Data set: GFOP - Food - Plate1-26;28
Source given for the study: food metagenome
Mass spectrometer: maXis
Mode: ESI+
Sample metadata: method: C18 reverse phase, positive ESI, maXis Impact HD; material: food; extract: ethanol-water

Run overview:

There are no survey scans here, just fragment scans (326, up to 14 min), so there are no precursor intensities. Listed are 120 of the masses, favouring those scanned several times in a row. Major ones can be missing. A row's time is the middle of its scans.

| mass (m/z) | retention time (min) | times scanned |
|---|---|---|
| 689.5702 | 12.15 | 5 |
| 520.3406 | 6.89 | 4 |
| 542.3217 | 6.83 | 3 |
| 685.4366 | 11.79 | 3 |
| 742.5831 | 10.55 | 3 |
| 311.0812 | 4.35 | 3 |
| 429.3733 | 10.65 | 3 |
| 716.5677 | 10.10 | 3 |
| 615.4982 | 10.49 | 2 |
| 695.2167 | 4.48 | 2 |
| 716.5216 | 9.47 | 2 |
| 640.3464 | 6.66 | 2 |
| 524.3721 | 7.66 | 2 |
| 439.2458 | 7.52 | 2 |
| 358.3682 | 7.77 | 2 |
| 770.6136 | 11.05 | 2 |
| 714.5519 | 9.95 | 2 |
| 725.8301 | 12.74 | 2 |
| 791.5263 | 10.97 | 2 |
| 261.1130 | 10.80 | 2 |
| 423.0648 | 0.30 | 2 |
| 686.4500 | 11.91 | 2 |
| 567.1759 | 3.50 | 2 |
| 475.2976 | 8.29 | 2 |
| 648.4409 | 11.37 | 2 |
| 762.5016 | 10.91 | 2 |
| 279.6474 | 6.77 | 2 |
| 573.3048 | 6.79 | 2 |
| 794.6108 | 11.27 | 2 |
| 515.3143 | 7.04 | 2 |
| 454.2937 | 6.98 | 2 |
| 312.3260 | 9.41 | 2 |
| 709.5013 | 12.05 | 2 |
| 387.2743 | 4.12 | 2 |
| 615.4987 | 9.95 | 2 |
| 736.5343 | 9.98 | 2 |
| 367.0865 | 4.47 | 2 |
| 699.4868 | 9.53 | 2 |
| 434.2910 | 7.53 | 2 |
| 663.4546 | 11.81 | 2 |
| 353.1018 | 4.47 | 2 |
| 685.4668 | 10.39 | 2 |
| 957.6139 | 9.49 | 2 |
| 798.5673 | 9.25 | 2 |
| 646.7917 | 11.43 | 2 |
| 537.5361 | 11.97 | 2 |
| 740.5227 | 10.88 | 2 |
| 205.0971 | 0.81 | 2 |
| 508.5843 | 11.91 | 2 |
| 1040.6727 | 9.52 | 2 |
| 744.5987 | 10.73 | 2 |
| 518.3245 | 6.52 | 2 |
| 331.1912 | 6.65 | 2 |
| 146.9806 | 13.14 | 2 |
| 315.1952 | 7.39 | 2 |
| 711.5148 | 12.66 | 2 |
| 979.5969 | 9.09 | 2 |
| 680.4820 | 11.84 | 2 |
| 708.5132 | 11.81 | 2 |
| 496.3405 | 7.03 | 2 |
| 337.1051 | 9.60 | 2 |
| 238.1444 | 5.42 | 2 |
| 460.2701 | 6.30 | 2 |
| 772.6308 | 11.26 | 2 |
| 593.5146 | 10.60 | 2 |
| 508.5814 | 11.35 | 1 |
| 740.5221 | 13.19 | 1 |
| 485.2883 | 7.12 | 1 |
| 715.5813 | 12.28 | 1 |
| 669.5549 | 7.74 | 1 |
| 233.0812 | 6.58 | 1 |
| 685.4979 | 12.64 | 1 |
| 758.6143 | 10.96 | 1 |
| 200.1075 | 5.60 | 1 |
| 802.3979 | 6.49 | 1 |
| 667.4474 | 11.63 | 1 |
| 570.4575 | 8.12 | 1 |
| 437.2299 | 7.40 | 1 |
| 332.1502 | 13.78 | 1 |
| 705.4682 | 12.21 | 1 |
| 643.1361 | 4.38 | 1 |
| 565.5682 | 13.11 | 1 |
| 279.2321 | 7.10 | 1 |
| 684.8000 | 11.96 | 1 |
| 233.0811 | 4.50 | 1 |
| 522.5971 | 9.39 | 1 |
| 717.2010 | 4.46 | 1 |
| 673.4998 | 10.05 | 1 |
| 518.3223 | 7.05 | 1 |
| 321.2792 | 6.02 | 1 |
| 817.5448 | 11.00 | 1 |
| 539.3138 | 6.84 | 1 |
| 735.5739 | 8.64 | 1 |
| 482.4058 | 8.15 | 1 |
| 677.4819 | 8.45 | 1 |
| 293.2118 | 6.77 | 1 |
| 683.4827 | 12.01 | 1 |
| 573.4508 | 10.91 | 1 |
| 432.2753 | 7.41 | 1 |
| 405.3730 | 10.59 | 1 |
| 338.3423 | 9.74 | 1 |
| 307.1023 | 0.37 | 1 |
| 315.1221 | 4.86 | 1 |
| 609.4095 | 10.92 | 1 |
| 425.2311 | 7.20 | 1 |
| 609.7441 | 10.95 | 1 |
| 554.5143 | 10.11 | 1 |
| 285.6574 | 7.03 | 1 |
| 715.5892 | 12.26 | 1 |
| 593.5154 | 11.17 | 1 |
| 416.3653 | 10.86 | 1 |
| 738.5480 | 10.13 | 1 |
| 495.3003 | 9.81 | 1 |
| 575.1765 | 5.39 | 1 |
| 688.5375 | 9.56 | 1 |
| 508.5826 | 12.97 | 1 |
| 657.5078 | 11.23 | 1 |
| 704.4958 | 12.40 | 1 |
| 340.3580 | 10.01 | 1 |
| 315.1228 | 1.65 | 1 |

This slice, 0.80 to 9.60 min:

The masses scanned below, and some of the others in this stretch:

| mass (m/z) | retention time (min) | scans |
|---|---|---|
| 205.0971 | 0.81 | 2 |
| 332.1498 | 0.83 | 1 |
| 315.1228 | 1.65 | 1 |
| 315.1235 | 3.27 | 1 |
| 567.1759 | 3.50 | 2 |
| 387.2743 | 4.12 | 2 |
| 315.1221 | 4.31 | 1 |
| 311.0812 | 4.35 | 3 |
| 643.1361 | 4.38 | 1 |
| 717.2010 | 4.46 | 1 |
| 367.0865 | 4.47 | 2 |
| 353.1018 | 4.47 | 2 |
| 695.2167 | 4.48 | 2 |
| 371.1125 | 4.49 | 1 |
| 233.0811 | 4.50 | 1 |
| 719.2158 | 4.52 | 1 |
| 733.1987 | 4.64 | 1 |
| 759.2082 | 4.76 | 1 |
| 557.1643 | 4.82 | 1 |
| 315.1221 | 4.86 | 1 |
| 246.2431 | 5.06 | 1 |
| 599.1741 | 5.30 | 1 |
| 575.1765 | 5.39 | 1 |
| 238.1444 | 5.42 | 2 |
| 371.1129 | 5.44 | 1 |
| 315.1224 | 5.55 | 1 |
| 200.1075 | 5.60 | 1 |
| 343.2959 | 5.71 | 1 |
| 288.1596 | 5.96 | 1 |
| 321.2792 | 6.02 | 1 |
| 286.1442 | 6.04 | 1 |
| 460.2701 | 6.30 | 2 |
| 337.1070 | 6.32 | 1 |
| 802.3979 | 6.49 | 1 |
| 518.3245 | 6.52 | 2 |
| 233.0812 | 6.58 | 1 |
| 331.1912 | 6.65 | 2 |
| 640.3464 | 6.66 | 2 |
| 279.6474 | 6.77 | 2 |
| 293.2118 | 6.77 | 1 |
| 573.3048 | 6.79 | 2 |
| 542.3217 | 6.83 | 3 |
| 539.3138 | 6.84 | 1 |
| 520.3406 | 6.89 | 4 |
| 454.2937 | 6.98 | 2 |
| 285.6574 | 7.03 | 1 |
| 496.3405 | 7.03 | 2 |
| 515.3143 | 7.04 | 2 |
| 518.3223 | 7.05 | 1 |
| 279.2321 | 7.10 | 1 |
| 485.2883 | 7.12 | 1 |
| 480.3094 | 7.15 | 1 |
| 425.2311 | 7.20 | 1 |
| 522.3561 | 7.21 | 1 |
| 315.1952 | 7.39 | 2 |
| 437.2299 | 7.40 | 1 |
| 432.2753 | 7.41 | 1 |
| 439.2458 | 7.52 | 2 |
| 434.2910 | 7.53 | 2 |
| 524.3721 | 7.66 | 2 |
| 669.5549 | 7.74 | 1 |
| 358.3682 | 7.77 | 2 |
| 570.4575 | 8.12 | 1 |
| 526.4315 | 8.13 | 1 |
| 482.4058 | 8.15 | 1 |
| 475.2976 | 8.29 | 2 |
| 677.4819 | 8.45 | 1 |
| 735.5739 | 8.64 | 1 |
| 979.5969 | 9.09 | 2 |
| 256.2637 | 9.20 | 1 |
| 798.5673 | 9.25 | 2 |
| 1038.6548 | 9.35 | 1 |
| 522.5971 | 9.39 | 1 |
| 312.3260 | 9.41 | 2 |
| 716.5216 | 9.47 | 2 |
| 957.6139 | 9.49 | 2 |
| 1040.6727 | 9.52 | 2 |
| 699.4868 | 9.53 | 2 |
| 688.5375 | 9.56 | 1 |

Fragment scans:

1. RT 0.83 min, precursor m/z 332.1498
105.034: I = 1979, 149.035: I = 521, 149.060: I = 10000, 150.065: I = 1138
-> Likely Diethylene glycol dibenzoate, O=C(OCCOCCOC(=O)c1ccccc1)c1ccccc1 or a close isomer (C18H18O5, [M+NH4]+). Likely class: Benzene and substituted derivatives.
Ranked candidates for C18H18O5 [M+NH4]+:
- Diethylene glycol dibenzoate, O=C(OCCOCCOC(=O)c1ccccc1)c1ccccc1 49%
- none of these 51%
Annotated peaks:
- 105.034 C7H5O+
- 149.060 C9H9O2+ (C9H13NO3 lost)

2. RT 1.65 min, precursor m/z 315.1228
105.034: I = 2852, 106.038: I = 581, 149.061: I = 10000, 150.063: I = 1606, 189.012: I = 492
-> Likely Diethylene glycol dibenzoate, O=C(OCCOCCOC(=O)c1ccccc1)c1ccccc1 (C18H18O5, [M+H]+).
Ranked candidates for C18H18O5 [M+H]+:
- Diethylene glycol dibenzoate, O=C(OCCOCCOC(=O)c1ccccc1)c1ccccc1 84%
- none of these 16%
Annotated peaks:
- 105.034 C7H5O+ benzoyl
- 149.061 C9H9O2+ (piece *CCOC(=O)c1ccccc1)

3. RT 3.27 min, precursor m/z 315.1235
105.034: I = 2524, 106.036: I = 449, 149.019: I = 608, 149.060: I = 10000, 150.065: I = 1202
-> Likely Diethylene glycol dibenzoate, O=C(OCCOCCOC(=O)c1ccccc1)c1ccccc1 (C18H18O5, [M+H]+).
Ranked candidates for C18H18O5 [M+H]+:
- Diethylene glycol dibenzoate, O=C(OCCOCCOC(=O)c1ccccc1)c1ccccc1 84%
- none of these 16%
Annotated peaks:
- 105.034 C7H5O+ benzoyl
- 149.060 C9H9O2+ (piece *CCOC(=O)c1ccccc1)

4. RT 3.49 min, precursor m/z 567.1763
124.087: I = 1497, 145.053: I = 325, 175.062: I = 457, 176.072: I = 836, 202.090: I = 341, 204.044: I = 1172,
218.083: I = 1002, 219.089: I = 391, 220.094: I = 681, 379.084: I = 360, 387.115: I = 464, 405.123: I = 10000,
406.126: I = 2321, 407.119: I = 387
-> Precursor loses C6H10O5 to 405.123. Fragments with one fitting formula: 124.087 C6H10N3+.

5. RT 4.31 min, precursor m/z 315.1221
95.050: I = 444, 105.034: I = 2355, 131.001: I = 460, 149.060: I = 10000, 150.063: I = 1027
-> Likely Diethylene glycol dibenzoate, O=C(OCCOCCOC(=O)c1ccccc1)c1ccccc1 (C18H18O5, [M+H]+).
Ranked candidates for C18H18O5 [M+H]+:
- Diethylene glycol dibenzoate, O=C(OCCOCCOC(=O)c1ccccc1)c1ccccc1 84%
- none of these 16%
Annotated peaks:
- 95.050 C6H7O+
- 105.034 C7H5O+ benzoyl
- 149.060 C9H9O2+ (piece *CCOC(=O)c1ccccc1)

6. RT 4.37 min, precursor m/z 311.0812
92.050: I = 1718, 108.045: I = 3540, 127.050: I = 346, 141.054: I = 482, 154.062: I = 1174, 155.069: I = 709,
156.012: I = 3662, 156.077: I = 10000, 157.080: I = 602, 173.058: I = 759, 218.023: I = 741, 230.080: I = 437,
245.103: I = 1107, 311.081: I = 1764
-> Likely Sulfadimethoxine, COc1cc(NS(=O)(=O)c2ccc(N)cc2)nc(OC)n1 (C12H14N4O4S, [M+H]+). Likely class: Benzene and substituted derivatives.
Ranked candidates for C12H14N4O4S [M+H]+:
- Sulfadimethoxine, COc1cc(NS(=O)(=O)c2ccc(N)cc2)nc(OC)n1 79%
- sulphamoprine, COc1cc(OC)nc(NS(=O)(=O)c2ccc(N)cc2)n1 9%
- Sulfadoxine, COc1ncnc(NS(=O)(=O)c2ccc(N)cc2)c1OC 5%
- none of these 7%
Annotated peaks:
- 92.050 C6H6N+ (piece *c1ccc(N)cc1)
- 108.045 C6H6NO+
- 154.062 C6H8N3O2+ (piece *Nc1cc(OC)nc(OC)n1)
- 156.012 C6H6NO2S+ (piece *S(=O)(=O)c1ccc(N)cc1)
- 156.077 C6H10N3O2+ (piece *Nc1cc(OC)nc(OC)n1)
- 218.023 C6H8N3O4S+ (piece *S(=O)(=O)Nc1cc(OC)nc(OC)n1)
- 245.103 C12H13N4O2+ (H2O2S lost)
- 311.081 C12H15N4O4S+ (precursor)

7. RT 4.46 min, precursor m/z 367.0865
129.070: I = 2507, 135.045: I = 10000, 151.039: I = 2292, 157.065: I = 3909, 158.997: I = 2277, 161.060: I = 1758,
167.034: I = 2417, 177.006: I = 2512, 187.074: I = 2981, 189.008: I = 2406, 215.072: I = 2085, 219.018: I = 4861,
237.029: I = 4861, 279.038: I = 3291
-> Reads as calcium adduct ion (CaC7H23N2O12+).

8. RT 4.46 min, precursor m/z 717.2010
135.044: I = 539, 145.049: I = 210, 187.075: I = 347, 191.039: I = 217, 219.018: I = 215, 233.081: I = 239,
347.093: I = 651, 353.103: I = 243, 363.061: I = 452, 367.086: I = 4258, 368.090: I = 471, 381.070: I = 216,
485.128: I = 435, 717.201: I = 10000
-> [M+Na]+ of C32H38O17; a weak lead is Sesaminol glucosyl-(1->2)-glucoside, OCC1OC(OC2C(Oc3cc4c(cc3C3OCC5C(c6ccc7c(c6)OCO7)OCC35)OCO4)OC(CO)C(O)C2O)C(O)C(O)C1O or something close to it. Likely class: Lignan glycosides. A better scan would help confirm this.
Ranked candidates for C32H38O17 [M+Na]+:
- Sesaminol glucosyl-(1->2)-glucoside, OCC1OC(OC2C(Oc3cc4c(cc3C3OCC5C(c6ccc7c(c6)OCO7)OCC35)OCO4)OC(CO)C(O)C2O)C(O)C(O)C1O 17%
- Neocuscutoside C, OCC1OC(OCC2OC(Oc3cc4c(cc3C3OCC5C(c6ccc7c(c6)OCO7)OCC35)OCO4)C(O)C(O)C2O)C(O)C(O)C1O 4%
- OCC1OC(OC2C(CO)OC(Oc3cc4c(cc3C3OCC5C(c6ccc7c(c6)OCO7)OCC35)OCO4)C(O)C2O)C(O)C(O)C1O 4%
- OCC1OC(OC2C(O)C(CO)OC(Oc3cc4c(cc3C3OCC5C(c6ccc7c(c6)OCO7)OCC35)OCO4)C2O)C(O)C(O)C1O 3%
- none of these 72%
Annotated peaks:
- 135.044 C8H7O2+
- 233.081 C13H13O4+
- 347.093 C21H15O5+
- 353.103 C20H17O6+
- 367.086 C11H20NaO12+
- 485.128 C19H26NaO13+
- 717.201 C32H38NaO17+ (precursor)

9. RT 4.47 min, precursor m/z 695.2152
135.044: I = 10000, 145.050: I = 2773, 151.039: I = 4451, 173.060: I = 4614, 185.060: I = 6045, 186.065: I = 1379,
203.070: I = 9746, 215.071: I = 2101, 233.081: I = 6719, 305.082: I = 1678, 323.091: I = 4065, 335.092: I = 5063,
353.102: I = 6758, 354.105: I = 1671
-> Appears at about the same time as scan 8, and together they fit one molecule, C32H38O17, as [M+Na]+ there and [M+H]+ here. The ion is then C32H39O17+.
Ranked candidates for C32H38O17 [M+H]+:
- Neocuscutoside C, OCC1OC(OCC2OC(Oc3cc4c(cc3C3OCC5C(c6ccc7c(c6)OCO7)OCC35)OCO4)C(O)C(O)C2O)C(O)C(O)C1O 20%
- Sesaminol glucosyl-(1->2)-glucoside, OCC1OC(OC2C(Oc3cc4c(cc3C3OCC5C(c6ccc7c(c6)OCO7)OCC35)OCO4)OC(CO)C(O)C2O)C(O)C(O)C1O 16%
- OCC1OC(OC2C(CO)OC(Oc3cc4c(cc3C3OCC5C(c6ccc7c(c6)OCO7)OCC35)OCO4)C(O)C2O)C(O)C(O)C1O 7%
- OCC1OC(OC2C(O)C(CO)OC(Oc3cc4c(cc3C3OCC5C(c6ccc7c(c6)OCO7)OCC35)OCO4)C2O)C(O)C(O)C1O 4%
- none of these 53%
Annotated peaks:
- 135.044 C8H7O2+
- 145.050 C6H9O4+
- 151.039 C8H7O3+
- 173.060 C11H9O2+
- 185.060 C12H9O2+
- 203.070 C12H11O3+
- 215.071 C13H11O3+
- 233.081 C13H13O4+
- 305.082 C19H13O4+
- 323.091 C19H15O5+
- 335.092 C20H15O5+
- 353.102 C20H17O6+

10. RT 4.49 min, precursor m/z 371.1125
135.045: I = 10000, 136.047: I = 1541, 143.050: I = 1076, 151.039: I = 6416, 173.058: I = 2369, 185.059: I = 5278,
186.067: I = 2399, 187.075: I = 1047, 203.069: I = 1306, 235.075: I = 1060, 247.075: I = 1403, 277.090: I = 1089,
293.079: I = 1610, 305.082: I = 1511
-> [M+H]+ of C20H18O7; a weak lead is Oc1c(C2OCC3C(c4ccc5c(c4)OCO5)OCC23)ccc2c1OCO2 or something close to it.
Annotated peaks:
- 135.045 C8H7O2+
- 143.050 C10H7O+
- 151.039 C8H7O3+
- 185.059 C12H9O2+ (C8H10O5 lost)
- 187.075 C12H11O2+ (C8H8O5 lost)
- 235.075 C16H11O2+ (C4H8O5 lost)
- 305.082 C19H13O4+

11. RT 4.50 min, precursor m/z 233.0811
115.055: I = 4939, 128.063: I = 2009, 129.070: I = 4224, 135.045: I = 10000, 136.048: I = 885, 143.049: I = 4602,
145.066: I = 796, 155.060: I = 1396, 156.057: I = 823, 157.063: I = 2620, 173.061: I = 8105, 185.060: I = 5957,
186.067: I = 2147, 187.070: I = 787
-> C13H13O4+; most likely C13H12O4 as [M+H]+. No structure assigned. Likely class: Benzodioxoles.
Ranked candidates:
- Samin, OC1OCC2C(c3ccc4c(c3)OCO4)OCC12 as [M+H-H2O]+ 8%
- O=C1CC(C=Cc2ccc3c(c2)OCO3)CO1 as [M+H]+ (in silico) 4%
- 5-(1,3-benzodioxol-5-yl)-3-methylpenta-2,4-dienoic acid, CC(C=Cc1ccc2c(c1)OCO2)=CC(=O)O as [M+H]+ 4%
- none of these 84%
Annotated peaks:
- 115.055 C9H7+ (C4H6O4 lost)
- 129.070 C10H9+ (C3H4O4 lost)
- 135.045 C8H7O2+ (C5H6O2 lost)
- 143.049 C10H7O+ (C3H6O3 lost)
- 173.061 C11H9O2+ (C2H4O2 lost)
- 185.060 C12H9O2+ (CH4O2 lost)

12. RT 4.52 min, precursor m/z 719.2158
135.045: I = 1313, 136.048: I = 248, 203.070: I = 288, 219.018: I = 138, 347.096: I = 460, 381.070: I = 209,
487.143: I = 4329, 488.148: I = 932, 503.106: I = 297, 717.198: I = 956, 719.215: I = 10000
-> [M+Na]+ of C32H40O17; a weak lead is Sesamolinol 4'-O-b-glucosyl (1->6)-O-b-glucoside, COc1cc(OC2OCC3C(c4ccc5c(c4)OCO5)OCC23)ccc1OC1OC(COC2OC(CO)C(O)C(O)C2O)C(O)C(O)C1O or something close to it.
Ranked candidates for C32H40O17 [M+Na]+:
- Sesamolinol 4'-O-b-glucosyl (1->6)-O-b-glucoside, COc1cc(OC2OCC3C(c4ccc5c(c4)OCO5)OCC23)ccc1OC1OC(COC2OC(CO)C(O)C(O)C2O)C(O)C(O)C1O 33%
- none of these 67%
Annotated peaks:
- 135.045 C8H7O2+
- 203.070 C12H11O3+
- 347.096 C12H20NaO10+
- 487.143 C19H28NaO13+
- 503.106 C20H23O15+
- 719.215 C32H40NaO17+ (precursor)

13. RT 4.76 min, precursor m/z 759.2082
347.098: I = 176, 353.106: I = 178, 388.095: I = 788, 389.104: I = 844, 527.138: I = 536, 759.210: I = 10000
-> C34H40NaO18+; most likely C34H40O18 as [M+Na]+. No structure assigned. Likely class: Lignan glycosides. This ion alone may not settle the call.
Annotated peaks:
- 347.098 C14H19O10+
- 353.106 C11H22NaO11+
- 388.095 C23H16O6+•
- 389.104 C23H17O6+
- 527.138 C21H28NaO14+
- 759.210 C34H40NaO18+ (precursor)

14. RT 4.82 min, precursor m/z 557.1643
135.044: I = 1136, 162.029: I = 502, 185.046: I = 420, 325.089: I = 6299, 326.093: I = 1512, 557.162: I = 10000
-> Composition C26H30NaO12+; not identified further.

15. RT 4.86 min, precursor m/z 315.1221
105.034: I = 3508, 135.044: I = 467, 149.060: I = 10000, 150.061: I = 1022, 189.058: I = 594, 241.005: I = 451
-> Likely Diethylene glycol dibenzoate, O=C(OCCOCCOC(=O)c1ccccc1)c1ccccc1 (C18H18O5, [M+H]+).
Ranked candidates for C18H18O5 [M+H]+:
- Diethylene glycol dibenzoate, O=C(OCCOCCOC(=O)c1ccccc1)c1ccccc1 84%
- none of these 16%
Annotated peaks:
- 105.034 C7H5O+ benzoyl
- 135.044 C8H7O2+ (piece *COC(=O)c1ccccc1)
- 149.060 C9H9O2+ (piece *CCOC(=O)c1ccccc1)

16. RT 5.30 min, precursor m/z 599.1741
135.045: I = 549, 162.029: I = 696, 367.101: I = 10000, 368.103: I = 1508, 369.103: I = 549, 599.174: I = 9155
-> C28H32NaO13+; most likely C28H32O13 as [M+Na]+. No structure assigned.
Annotated peaks:
- 135.045 C8H7O2+
- 367.101 C15H20NaO9+
- 599.174 C28H32NaO13+ (precursor)

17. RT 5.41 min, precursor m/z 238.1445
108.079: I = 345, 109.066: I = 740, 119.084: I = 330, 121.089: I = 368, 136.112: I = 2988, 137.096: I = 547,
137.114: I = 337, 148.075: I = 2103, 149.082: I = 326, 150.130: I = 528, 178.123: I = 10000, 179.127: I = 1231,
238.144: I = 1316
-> C13H20NO3+; most likely C13H19NO3 as [M+H]+. No structure assigned. A better scan would help confirm this.
Annotated peaks:
- 109.066 C7H9O+ (C6H11NO2 lost)
- 136.112 C9H14N+ (C4H6O3 lost)
- 137.096 C9H13O+ (C4H7NO2 lost)
- 178.123 C11H16NO+ (C2H4O2 lost)
- 238.144 C13H20NO3+ (precursor)

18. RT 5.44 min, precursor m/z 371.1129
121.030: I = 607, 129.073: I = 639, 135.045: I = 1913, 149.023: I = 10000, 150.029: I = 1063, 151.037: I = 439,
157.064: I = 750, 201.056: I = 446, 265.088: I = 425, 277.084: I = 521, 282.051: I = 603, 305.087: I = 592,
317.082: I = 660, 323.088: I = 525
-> C20H19O7+; most likely C20H18O7 as [M+H]+. No structure assigned. Likely class: Furanoid lignans.
Ranked candidates for C20H18O7 [M+H]+:
- Sesaminone, O=C(c1ccc2c(c1)OCO2)C1COC(c2ccc3c(c2)OCO3)C1CO 15%
- 4-Hydroxysesamin, OC1OC(c2ccc3c(c2)OCO3)C2COC(c3ccc4c(c3)OCO4)C12 9%
- paulownin, OC12COC(c3ccc4c(c3)OCO4)C1COC2c1ccc2c(c1)OCO2 7%
- OC1OCC2C(c3ccc4c(c3)OCO4)OC(c3ccc4c(c3)OCO4)C12 3%
- OC1(c2ccc3c(c2)OCO3)OCC2C(c3ccc4c(c3)OCO4)OCC21 (in silico) 3%
- none of these 63%
Annotated peaks:
- 121.030 C7H5O2+
- 135.045 C8H7O2+
- 149.023 C8H5O3+
- 317.082 C20H13O4+ (3 H2O lost)

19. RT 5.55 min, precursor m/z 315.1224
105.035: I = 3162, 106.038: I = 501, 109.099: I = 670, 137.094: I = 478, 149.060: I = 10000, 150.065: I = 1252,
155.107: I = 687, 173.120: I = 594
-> Likely Diethylene glycol dibenzoate, O=C(OCCOCCOC(=O)c1ccccc1)c1ccccc1 (C18H18O5, [M+H]+). A better scan would help confirm this.
Ranked candidates for C18H18O5 [M+H]+:
- Diethylene glycol dibenzoate, O=C(OCCOCCOC(=O)c1ccccc1)c1ccccc1 81%
- none of these 19%
Annotated peaks:
- 149.060 C9H9O2+ (piece *CCOC(=O)c1ccccc1)

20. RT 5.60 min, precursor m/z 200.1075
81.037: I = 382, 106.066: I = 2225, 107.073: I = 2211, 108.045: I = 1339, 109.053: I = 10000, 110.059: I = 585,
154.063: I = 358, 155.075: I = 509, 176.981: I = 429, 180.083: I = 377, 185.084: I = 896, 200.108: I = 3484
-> [M+H]+ of C13H13NO; a weak lead is 3-(4-methylanilino)phenol, Cc1ccc(Nc2cccc(O)c2)cc1 or something close to it. Likely class: Benzene and substituted derivatives.
Annotated peaks:
- 106.066 C7H8N+ (C6H6O lost)
- 107.073 C7H9N+•
- 108.045 C6H6NO+ (C7H8 lost)
- 109.053 C6H7NO+•
- 110.059 C6H8NO+ (C7H6 lost)
- 200.108 C13H14NO+ (precursor)

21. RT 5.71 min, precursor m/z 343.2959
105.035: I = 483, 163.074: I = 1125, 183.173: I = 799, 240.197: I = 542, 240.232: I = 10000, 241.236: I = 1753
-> Composition C19H39N2O3+; not identified further. Likely class: Carboxylic acids and derivatives. A better scan would help confirm this.
Annotated peaks:
- 240.197 C14H26NO2+ (C5H13NO lost)
- 240.232 C15H30NO+ (C4H9NO2 lost)

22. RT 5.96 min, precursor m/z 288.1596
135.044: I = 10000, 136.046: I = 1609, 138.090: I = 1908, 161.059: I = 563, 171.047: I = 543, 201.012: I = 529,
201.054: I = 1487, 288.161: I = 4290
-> Composition C17H22NO3+; not identified further. Likely class: Benzodioxoles. A better scan would help confirm this.
Annotated peaks:
- 135.044 C8H7O2+ (C9H15NO lost)
- 288.161 C17H22NO3+ (precursor)

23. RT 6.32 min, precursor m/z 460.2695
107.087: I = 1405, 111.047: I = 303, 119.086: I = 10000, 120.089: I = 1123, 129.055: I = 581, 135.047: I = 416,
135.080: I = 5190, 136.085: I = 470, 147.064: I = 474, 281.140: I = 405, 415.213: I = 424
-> Ion formula probably C26H38NO6+. A better scan would help confirm this.
Annotated peaks:
- 107.087 C8H11+
- 119.086 C9H11+
- 129.055 C6H9O3+
- 135.080 C9H11O+
- 281.140 C15H21O5+ (C11H17NO lost)
- 415.213 C24H31O6+ (C2H7N lost)

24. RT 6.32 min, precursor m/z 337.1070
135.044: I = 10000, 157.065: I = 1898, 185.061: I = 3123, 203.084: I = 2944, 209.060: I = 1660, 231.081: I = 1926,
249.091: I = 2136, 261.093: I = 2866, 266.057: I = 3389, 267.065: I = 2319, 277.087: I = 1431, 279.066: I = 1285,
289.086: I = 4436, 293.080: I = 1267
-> Likely Sesamin, c1cc2c(cc1C1OCC3C(c4ccc5c(c4)OCO5)OCC13)OCO2 (C20H18O6, [M+H-H2O]+).
Ranked candidates for C20H18O6 [M+H-H2O]+:
- Sesamin, c1cc2c(cc1C1OCC3C(c4ccc5c(c4)OCO5)OCC13)OCO2 82%
- OC1OCC(Cc2ccc3c(c2)OCO3)C1=Cc1ccc2c(c1)OCO2 4%
- c1cc2c(c(C3OCC4C(c5ccc6c(c5)OCO6)OCC34)c1)OCO2 3%
- none of these 11%
Annotated peaks:
- 135.044 C8H7O2+
- 157.065 C11H9O+ (C9H8O4 lost)
- 185.061 C12H9O2+ (C8H8O3 lost)
- 209.060 C14H9O2+ (C6H8O3 lost)
- 231.081 C17H11O+ (C3H6O4 lost)
- 249.091 C17H13O2+ (C3H4O3 lost)
- 261.093 C18H13O2+ (C2H4O3 lost)
- 267.065 C16H11O4+ (C4H6O lost)
- 277.087 C18H13O3+ (C2H4O2 lost)
- 279.066 C17H11O4+ (C3H6O lost)
- 289.086 C19H13O3+ (CH4O2 lost)

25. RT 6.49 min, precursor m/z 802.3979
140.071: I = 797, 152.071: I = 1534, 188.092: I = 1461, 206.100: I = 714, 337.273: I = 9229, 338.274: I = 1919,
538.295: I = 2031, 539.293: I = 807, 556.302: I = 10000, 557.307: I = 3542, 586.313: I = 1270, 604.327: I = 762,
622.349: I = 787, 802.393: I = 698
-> Fragments with one fitting formula: 140.071 C7H10NO2+.

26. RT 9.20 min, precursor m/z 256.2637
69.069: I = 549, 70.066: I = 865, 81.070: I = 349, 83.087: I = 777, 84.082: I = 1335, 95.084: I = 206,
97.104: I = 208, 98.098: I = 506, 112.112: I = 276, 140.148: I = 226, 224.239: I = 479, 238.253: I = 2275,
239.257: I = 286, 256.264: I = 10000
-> C16H34NO+; most likely C16H33NO as [M+H]+. No structure assigned. A better scan would help confirm this.
Annotated peaks:
- 69.069 C5H9+ (C11H25NO lost)
- 70.066 C4H8N+ (C12H26O lost)
- 81.070 C6H9+
- 83.087 C6H11+ (C10H23NO lost)
- 112.112 C7H14N+ (C9H20O lost)
- 224.239 C15H30N+ (CH4O lost)
- 238.253 C16H32N+ (H2O lost)
- 256.264 C16H34NO+ (precursor)

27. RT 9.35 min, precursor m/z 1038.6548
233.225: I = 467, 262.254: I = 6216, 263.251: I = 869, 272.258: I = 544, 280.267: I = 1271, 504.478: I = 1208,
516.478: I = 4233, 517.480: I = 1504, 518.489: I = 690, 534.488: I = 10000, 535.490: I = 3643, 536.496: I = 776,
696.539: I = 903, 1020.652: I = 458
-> C52H96NO19+; most likely C52H95NO19 as [M+H]+. No structure assigned. Much of the strong signal is not assigned to this ion.

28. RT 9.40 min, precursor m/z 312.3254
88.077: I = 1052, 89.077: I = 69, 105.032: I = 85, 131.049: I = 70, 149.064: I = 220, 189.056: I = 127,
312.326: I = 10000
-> Composition C20H42NO+; not identified further. A better scan would help confirm this.

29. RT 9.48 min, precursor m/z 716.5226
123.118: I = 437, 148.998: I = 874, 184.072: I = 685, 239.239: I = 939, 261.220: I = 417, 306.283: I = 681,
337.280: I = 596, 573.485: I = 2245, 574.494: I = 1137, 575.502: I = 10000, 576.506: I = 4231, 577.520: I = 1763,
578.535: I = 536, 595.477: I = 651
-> Composition C39H75NO8P+; not identified further. A better scan would help confirm this.

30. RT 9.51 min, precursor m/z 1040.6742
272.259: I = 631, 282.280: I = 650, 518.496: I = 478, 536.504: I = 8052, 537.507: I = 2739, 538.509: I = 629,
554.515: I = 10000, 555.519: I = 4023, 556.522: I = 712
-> Ion formula probably C52H98NO19+. Much of the strong signal is not assigned to this ion.

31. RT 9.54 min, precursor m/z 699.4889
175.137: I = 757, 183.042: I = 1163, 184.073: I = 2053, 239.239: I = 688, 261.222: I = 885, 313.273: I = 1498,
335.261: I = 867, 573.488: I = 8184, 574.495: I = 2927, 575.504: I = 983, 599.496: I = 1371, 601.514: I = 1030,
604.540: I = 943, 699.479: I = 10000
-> Precursor loses H3PO4 to 601.514.

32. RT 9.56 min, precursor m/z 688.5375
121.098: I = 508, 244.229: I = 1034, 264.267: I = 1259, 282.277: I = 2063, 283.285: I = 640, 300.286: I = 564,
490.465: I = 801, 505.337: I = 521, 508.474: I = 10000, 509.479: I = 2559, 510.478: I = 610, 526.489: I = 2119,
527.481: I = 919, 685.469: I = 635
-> Tentatively the lipid HexCer 32:1;O3 (C38H73NO9, [M+H]+). A better scan would help confirm this.
Annotated peaks:
- 490.465 C32H60NO2+ (C6H14O7 lost)
- 508.474 C32H62NO3+ (C6H12O6 lost)

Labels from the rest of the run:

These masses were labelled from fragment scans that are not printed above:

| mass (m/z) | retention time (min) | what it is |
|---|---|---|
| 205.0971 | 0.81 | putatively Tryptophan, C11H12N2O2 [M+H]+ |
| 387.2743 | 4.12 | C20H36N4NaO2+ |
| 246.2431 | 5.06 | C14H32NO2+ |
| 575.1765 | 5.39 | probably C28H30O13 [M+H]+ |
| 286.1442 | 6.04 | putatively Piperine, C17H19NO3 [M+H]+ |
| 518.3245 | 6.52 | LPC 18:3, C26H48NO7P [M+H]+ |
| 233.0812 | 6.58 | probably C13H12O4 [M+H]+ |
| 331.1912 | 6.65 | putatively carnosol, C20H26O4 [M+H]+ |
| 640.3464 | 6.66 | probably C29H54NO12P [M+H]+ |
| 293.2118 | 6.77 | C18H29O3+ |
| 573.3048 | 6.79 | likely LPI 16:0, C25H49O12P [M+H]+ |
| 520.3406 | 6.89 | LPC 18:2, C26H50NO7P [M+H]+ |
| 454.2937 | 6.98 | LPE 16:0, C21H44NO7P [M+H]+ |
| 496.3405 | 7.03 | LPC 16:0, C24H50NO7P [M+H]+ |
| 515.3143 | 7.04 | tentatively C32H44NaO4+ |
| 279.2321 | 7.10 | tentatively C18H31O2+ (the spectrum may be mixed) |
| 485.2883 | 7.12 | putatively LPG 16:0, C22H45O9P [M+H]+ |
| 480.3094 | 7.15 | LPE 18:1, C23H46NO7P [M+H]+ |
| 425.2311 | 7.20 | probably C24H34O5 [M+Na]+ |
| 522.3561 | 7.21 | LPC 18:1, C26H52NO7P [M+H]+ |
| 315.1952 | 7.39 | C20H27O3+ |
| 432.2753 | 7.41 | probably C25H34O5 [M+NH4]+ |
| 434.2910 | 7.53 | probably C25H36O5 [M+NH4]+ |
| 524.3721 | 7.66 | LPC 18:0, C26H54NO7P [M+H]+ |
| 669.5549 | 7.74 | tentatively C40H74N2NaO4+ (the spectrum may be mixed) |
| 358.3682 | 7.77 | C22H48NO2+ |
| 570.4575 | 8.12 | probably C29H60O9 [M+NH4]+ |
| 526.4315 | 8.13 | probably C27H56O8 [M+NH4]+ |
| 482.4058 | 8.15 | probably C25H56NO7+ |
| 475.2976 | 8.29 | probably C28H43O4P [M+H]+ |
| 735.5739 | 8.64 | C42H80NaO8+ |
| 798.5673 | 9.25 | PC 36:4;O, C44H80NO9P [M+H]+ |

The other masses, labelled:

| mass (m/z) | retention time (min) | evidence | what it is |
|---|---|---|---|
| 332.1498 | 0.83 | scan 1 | likely Diethylene glycol dibenzoate or an isomer, C18H18O5 [M+NH4]+, usually a lab contaminant |
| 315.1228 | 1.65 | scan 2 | likely Diethylene glycol dibenzoate, C18H18O5 [M+H]+, usually a lab contaminant |
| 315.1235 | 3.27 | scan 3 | likely Diethylene glycol dibenzoate, C18H18O5 [M+H]+, usually a lab contaminant |
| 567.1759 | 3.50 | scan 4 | unknown |
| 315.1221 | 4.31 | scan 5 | likely Diethylene glycol dibenzoate, C18H18O5 [M+H]+, usually a lab contaminant |
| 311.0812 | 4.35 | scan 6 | likely Sulfadimethoxine, C12H14N4O4S [M+H]+, often an added standard |
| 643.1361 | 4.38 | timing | probably [2M+Na]+ of the molecule that gives 311.0812 (likely Sulfadimethoxine), often an added standard |
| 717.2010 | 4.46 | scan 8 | tentatively Sesaminol glucosyl-(1->2)-glucoside or an isomer, C32H38O17 [M+Na]+ |
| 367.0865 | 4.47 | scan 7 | probably a calcium adduct ion |
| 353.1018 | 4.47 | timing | probably [M+H-H2O]+ of the molecule that gives 371.1125 (C20H18O7) |
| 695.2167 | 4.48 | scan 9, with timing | probably [M+H]+ of the molecule that gives 717.2010 (tentatively Sesaminol glucosyl-(1->2)-glucoside or an isomer) |
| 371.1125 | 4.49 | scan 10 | tentatively Oc1c(C2OCC3C(c4ccc5c(c4)OCO5)OCC23)ccc2c1OCO2 or an isomer, C20H18O7 [M+H]+ |
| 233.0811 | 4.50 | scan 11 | probably C13H12O4 [M+H]+ |
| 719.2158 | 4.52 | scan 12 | tentatively Sesamolinol 4'-O-b-glucosyl (1->6)-O-b-glucoside or an isomer, C32H40O17 [M+Na]+ |
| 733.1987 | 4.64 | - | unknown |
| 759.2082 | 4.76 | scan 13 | probably C34H40O18 [M+Na]+ |
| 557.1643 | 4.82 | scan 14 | probably C26H30NaO12+ |
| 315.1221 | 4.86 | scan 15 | likely Diethylene glycol dibenzoate, C18H18O5 [M+H]+, usually a lab contaminant |
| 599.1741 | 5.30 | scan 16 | probably C28H32O13 [M+Na]+ |
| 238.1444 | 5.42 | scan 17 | probably C13H19NO3 [M+H]+ |
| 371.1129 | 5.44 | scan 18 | probably C20H18O7 [M+H]+ |
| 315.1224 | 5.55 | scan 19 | likely Diethylene glycol dibenzoate, C18H18O5 [M+H]+, usually a lab contaminant |
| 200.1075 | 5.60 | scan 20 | tentatively 3-(4-methylanilino)phenol or an isomer, C13H13NO [M+H]+ |
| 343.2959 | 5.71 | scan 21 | probably C19H39N2O3+ |
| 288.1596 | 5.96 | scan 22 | probably C17H22NO3+ |
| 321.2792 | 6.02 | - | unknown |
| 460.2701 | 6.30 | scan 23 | tentatively C26H38NO6+ |
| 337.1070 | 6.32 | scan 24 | likely Sesamin, C20H18O6 [M+H-H2O]+ |
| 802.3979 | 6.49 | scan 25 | unknown |
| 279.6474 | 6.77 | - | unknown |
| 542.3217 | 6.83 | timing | probably [M+Na]+ of the molecule that gives 520.3406 (LPC 18:2) |
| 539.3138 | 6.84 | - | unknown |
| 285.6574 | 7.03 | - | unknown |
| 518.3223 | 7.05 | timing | probably [M+Na]+ of the molecule that gives 496.3405 (LPC 16:0) |
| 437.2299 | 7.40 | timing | probably [M+Na]+ of the molecule that gives 432.2753 (C25H34O5) |
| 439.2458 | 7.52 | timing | probably [M+Na]+ of the molecule that gives 434.2910 (C25H36O5) |
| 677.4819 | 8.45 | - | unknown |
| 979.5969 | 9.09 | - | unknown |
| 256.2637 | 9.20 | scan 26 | probably C16H33NO [M+H]+ |
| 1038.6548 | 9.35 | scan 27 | probably C52H95NO19 [M+H]+ (the spectrum may be mixed) |
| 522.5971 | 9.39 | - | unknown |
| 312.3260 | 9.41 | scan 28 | probably C20H42NO+ |
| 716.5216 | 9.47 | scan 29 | probably C39H75NO8P+ |
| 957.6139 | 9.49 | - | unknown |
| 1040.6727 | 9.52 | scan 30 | tentatively C52H98NO19+ (the spectrum may be mixed) |
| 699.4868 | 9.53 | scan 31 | unknown |
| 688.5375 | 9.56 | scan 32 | tentatively HexCer 32:1;O3, C38H73NO9 [M+H]+ |

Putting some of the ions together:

- At 4.35 min, 2 masses probably come from one molecule, likely Sulfadimethoxine (C12H14N4O4S), often an added standard: 311.0812 [M+H]+ and 643.1361 [2M+Na]+.
- At 4.46 min, 2 masses probably come from one molecule, tentatively Sesaminol glucosyl-(1->2)-glucoside or an isomer (C32H38O17): 717.2010 [M+Na]+ and 695.2167 [M+H]+.
- At 4.49 min, 2 masses probably come from one molecule, tentatively Oc1c(C2OCC3C(c4ccc5c(c4)OCO5)OCC23)ccc2c1OCO2 or an isomer (C20H18O7): 371.1125 [M+H]+ and 353.1018 [M+H-H2O]+.
- At 6.89 min, 2 masses probably come from one molecule, LPC 18:2 (C26H50NO7P): 520.3406 [M+H]+ and 542.3217 [M+Na]+.
- At 7.03 min, 2 masses probably come from one molecule, LPC 16:0 (C24H50NO7P): 496.3405 [M+H]+ and 518.3223 [M+Na]+.
- At 7.41 min, 2 masses probably come from one molecule, C25H34O5: 432.2753 [M+NH4]+ and 437.2299 [M+Na]+.
- At 7.53 min, 2 masses probably come from one molecule, C25H36O5: 434.2910 [M+NH4]+ and 439.2458 [M+Na]+.